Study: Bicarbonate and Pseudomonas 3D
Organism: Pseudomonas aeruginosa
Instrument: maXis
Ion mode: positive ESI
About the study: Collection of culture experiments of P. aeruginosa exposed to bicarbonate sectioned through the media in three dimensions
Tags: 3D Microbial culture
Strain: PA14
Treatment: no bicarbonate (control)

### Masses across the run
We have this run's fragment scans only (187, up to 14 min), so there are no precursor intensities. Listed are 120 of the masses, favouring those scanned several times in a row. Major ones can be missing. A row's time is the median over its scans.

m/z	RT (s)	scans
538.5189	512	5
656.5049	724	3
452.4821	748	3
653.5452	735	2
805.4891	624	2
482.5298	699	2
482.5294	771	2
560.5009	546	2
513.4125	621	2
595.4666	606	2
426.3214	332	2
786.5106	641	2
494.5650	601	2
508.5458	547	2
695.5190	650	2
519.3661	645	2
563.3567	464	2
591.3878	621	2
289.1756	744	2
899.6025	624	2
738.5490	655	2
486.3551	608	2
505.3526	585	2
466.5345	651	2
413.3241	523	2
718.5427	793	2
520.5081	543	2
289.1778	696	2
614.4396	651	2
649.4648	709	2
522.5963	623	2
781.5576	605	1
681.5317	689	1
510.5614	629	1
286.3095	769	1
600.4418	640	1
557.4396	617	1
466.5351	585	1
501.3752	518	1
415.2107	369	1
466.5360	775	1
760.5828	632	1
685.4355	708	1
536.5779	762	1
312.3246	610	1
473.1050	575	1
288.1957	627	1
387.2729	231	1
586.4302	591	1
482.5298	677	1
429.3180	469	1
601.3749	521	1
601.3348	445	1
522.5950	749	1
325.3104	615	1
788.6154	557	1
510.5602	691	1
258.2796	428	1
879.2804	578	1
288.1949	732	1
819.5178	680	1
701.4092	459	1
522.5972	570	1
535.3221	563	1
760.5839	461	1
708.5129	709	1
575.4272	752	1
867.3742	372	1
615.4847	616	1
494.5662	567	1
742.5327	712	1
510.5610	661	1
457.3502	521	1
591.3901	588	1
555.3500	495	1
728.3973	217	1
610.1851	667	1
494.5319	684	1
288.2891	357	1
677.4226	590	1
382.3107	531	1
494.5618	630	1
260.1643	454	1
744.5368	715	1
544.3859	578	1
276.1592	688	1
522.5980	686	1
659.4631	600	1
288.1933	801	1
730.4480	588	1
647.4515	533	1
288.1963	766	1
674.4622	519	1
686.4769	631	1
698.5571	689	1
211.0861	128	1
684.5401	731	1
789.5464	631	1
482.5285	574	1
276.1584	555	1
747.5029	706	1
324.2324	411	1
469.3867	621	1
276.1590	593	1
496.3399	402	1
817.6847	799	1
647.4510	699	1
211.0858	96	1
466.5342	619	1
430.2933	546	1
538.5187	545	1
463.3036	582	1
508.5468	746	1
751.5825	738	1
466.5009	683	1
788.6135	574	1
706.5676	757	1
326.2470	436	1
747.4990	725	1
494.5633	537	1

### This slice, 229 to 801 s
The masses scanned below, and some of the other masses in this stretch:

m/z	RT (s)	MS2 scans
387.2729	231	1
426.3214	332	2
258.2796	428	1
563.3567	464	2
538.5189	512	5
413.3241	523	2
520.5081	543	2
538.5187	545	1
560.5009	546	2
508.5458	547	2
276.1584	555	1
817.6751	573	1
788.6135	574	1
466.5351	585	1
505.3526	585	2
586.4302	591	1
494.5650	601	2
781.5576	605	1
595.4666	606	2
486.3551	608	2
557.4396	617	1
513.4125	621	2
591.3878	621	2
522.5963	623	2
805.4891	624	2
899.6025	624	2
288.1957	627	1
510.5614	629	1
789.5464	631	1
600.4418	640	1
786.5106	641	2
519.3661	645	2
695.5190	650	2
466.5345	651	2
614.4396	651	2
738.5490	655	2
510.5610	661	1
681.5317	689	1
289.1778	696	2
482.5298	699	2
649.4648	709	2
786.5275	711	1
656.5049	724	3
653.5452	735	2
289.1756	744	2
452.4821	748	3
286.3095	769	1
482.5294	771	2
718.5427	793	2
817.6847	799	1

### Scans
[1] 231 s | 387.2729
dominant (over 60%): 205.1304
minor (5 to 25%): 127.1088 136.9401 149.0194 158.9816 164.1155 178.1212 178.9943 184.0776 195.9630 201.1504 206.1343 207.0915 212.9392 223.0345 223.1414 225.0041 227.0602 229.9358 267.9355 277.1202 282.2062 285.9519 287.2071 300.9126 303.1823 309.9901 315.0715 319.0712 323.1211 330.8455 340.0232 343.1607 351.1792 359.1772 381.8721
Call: Ion formula probably C20H36N4NaO2+. A better scan would help confirm this. Some main peaks are unassigned, so the spectrum may be mixed.

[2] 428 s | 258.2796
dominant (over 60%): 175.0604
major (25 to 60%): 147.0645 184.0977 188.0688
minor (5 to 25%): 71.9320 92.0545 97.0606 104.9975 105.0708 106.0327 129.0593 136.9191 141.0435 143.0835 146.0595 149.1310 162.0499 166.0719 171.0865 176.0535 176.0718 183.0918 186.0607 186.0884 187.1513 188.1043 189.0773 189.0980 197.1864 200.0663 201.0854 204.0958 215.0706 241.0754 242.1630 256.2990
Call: No formula scored well. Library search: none.

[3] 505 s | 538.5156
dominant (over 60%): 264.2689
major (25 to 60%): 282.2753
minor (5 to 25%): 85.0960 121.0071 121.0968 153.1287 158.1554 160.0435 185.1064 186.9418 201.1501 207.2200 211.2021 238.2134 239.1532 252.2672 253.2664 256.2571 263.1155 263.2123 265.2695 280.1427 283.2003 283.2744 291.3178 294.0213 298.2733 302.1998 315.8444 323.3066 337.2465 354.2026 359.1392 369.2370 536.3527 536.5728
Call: Composition C34H68NO3+; not identified further. A better scan would help confirm this. Some main peaks are unassigned, so the spectrum may be mixed.

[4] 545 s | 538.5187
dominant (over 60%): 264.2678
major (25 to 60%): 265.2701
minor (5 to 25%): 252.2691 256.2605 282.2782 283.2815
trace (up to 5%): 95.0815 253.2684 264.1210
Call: [M+H]+ of Cer 18:1;O2/16:0, C34H67NO3 (rule-based lipid annotation). Double-bond positions are not determined.
Peaks:
282.2782: C18H36NO+
264.2678: C18H34N+
252.2691: C17H34N+

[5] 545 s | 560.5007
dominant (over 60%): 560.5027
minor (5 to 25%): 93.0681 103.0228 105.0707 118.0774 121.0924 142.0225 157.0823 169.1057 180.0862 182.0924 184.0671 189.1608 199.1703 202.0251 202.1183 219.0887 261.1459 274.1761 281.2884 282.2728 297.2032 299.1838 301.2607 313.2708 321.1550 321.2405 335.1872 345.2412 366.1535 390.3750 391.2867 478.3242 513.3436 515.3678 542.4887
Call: Comes out with scan 4, and together they fit one molecule, C34H67NO3, as [M+H]+ there and [M+Na]+ here. So this ion is probably C34H67NNaO3+.

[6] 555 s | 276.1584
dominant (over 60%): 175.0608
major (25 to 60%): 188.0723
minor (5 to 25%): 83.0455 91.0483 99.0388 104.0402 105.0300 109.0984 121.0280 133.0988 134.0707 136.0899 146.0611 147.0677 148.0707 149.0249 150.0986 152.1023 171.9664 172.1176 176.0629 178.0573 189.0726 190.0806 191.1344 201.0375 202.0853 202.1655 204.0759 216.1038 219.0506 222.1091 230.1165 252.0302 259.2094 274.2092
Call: Composition C16H22NO3+; not identified further. A better scan would help confirm this. Some main peaks are unassigned, so the spectrum may be mixed.

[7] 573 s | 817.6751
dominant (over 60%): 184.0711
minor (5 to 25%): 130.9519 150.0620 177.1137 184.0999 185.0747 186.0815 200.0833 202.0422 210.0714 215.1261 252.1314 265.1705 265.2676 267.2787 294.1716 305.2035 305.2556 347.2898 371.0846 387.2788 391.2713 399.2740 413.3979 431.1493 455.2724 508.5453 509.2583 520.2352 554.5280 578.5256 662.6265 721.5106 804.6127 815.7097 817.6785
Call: Ion formula probably C46H94N2O7P+. This ion alone may not settle the call.

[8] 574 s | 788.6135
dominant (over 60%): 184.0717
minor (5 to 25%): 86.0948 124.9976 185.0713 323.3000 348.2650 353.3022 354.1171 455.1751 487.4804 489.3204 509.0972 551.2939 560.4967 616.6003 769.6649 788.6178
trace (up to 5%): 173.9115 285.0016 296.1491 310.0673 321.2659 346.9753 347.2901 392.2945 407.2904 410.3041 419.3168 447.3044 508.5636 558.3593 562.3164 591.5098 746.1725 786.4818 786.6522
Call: Likely formula C44H86NO8P ([M+H]+, ion C44H87NO8P+). Class: Glycerophospholipids.
Peaks:
788.6178: C44H87NO8P+ precursor
616.6003: C41H78NO2+
419.3168: C26H43O4+
407.2904: C21H44O5P+
353.3022: C22H41O3+
348.2650: C18H39NO3P+
310.0673: C10H17NO8P+
296.1491: C15H22NO5+
184.0717: C5H15NO4P+

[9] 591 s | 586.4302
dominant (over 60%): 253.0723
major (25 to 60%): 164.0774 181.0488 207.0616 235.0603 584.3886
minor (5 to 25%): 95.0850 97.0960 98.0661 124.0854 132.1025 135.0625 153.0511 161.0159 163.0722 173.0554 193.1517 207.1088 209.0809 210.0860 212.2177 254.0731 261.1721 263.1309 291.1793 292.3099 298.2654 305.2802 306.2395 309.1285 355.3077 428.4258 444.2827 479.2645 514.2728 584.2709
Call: By mass alone: 132.1025 C6H14NO2+, 95.0850 C7H11+. No formula scored well. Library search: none.

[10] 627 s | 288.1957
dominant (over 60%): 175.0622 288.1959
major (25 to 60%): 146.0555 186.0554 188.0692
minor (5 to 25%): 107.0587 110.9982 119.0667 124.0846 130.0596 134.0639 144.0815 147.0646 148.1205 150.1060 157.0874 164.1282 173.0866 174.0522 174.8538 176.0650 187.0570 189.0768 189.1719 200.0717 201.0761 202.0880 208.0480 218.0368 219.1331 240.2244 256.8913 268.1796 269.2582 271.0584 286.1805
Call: Composition C18H26NO2+; not identified further.

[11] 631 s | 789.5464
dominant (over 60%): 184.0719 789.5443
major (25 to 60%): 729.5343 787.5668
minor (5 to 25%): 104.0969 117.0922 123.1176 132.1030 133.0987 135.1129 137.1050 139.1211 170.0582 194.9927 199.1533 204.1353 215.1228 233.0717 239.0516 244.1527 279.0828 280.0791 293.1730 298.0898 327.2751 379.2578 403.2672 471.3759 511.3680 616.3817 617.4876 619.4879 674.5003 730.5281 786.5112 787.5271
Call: By mass alone: 132.1030 C6H14NO2+, 123.1176 C9H15+. No formula scored well. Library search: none.

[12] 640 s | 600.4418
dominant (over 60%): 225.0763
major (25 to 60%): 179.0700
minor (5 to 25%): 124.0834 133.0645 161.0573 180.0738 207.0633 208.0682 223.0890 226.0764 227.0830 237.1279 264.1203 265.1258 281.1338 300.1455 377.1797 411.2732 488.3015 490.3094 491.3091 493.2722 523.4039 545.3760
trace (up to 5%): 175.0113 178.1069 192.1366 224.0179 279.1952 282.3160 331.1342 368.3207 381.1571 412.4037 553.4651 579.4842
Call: Ion formula probably C33H62NO8+. A better scan would help confirm this.
Peaks:
411.2732: C23H39O6+
300.1455: C14H22NO6+
282.3160: C19H40N+
279.1952: C17H27O3+
265.1258: C11H21O7+
237.1279: C17H17O+
225.0763: C11H13O5+
207.0633: C11H11O4+
192.1366: C12H18NO+
179.0700: C10H11O3+
178.1069: C7H16NO4+
133.0645: C9H9O+

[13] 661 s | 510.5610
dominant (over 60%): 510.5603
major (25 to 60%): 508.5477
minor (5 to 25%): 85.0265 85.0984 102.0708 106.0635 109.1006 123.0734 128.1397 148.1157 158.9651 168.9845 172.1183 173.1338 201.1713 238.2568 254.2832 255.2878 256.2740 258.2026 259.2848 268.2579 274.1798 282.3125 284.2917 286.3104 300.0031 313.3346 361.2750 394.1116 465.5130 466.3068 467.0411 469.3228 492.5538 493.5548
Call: Ion formula probably C34H72NO+.

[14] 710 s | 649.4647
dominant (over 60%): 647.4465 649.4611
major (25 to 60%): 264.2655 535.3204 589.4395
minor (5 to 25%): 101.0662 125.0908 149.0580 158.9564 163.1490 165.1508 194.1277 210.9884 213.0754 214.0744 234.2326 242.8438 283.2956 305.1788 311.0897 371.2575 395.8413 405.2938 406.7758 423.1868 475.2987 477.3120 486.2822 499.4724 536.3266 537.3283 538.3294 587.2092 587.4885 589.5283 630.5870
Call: Neutral losses: C2H4O2 to 589.4395. By mass alone: 163.1490 C12H19+. No formula scored well. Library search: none.

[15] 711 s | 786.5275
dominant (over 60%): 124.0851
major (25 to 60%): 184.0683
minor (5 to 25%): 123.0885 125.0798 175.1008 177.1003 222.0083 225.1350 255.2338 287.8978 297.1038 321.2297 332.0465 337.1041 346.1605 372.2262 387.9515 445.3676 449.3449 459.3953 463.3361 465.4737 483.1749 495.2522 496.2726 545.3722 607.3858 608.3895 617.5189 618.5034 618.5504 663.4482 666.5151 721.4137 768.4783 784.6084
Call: Ion formula probably C42H77NO10P+. A better scan would help confirm this. Some main peaks are unassigned, so the spectrum may be mixed.

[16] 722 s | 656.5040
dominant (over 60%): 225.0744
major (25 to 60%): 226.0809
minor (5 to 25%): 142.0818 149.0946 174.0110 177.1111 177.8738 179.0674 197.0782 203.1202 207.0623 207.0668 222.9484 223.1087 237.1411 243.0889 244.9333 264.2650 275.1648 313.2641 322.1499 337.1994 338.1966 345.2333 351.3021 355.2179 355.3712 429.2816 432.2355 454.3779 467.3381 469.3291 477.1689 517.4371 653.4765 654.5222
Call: Ion formula probably C37H70NO8+. A better scan would help confirm this.
Peaks:
467.3381: C27H47O6+
429.2816: C23H41O7+
351.3021: C26H39+
338.1966: C18H28NO5+
337.1994: C19H29O5+
322.1499: C13H24NO8+
275.1648: C17H23O3+
225.0744: C11H13O5+
207.0668: C14H9NO+•
149.0946: C10H13O+

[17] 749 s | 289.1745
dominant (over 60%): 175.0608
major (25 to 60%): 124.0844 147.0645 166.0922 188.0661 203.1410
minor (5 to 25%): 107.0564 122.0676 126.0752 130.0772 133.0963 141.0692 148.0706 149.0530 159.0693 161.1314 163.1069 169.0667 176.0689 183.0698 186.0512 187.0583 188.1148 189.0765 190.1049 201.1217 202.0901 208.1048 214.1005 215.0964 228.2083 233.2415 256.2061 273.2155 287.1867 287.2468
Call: By mass alone: 163.1069 C6H15N2O3+, 133.0963 C5H13N2O2+. No formula scored well. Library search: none.

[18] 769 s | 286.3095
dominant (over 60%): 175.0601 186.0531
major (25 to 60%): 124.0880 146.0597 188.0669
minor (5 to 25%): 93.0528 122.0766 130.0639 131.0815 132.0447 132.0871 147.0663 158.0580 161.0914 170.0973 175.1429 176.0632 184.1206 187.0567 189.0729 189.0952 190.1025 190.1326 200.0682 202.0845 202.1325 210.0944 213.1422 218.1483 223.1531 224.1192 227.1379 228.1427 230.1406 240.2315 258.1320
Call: No formula scored well. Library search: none.

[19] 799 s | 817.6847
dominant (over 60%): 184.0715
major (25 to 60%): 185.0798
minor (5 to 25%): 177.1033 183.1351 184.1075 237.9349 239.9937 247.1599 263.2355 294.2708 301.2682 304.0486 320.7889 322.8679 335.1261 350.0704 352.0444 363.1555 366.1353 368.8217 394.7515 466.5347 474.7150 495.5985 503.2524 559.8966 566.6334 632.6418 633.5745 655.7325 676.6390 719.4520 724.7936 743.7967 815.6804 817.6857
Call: A weak lead: PC O-38:2, C46H90NO7P, [M+NH4]+. A better scan would help confirm this.
Peaks:
676.6390: C40H87NO4P+
466.5347: C32H68N+
263.2355: C18H31O+
185.0798: C9H13O4+

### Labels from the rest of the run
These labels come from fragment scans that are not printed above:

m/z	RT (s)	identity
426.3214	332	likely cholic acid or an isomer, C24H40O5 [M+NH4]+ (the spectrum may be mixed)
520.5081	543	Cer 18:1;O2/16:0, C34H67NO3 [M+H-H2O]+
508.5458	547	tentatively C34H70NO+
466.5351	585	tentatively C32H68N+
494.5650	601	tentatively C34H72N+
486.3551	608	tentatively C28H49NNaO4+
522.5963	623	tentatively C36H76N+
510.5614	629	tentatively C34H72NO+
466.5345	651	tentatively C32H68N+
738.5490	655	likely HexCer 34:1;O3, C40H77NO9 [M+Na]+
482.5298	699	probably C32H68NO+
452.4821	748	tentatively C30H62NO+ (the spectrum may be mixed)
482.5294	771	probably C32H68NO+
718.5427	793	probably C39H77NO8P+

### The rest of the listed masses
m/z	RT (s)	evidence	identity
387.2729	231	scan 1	tentatively C20H36N4NaO2+ (the spectrum may be mixed)
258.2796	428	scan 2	no label
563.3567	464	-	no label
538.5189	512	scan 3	probably C34H68NO3+ (the spectrum may be mixed)
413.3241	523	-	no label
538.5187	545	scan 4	Cer 18:1;O2/16:0, C34H67NO3 [M+H]+
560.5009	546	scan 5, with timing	probably [M+Na]+ of the molecule that gives 538.5187 (Cer 18:1;O2/16:0)
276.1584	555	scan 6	probably C16H22NO3+ (the spectrum may be mixed)
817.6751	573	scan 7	tentatively C46H94N2O7P+
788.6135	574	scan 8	probably C44H86NO8P [M+H]+
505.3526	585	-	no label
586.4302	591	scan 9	no label
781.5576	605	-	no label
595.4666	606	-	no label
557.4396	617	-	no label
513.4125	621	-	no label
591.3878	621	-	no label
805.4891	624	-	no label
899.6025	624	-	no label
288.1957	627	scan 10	probably C18H26NO2+
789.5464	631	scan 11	no label
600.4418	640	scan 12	tentatively C33H62NO8+
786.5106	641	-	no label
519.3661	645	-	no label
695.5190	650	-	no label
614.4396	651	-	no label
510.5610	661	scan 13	tentatively C34H72NO+
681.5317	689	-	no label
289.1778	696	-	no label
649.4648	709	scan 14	no label
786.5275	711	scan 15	tentatively C42H77NO10P+ (the spectrum may be mixed)
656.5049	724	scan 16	tentatively C37H70NO8+
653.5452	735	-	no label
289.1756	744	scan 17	no label
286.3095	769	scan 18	no label
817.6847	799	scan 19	tentatively PC O-38:2, C46H90NO7P [M+NH4]+

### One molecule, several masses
- At 545 s, 2 masses probably come from one molecule, Cer 18:1;O2/16:0 (C34H67NO3): 538.5187 [M+H]+ and 560.5009 [M+Na]+.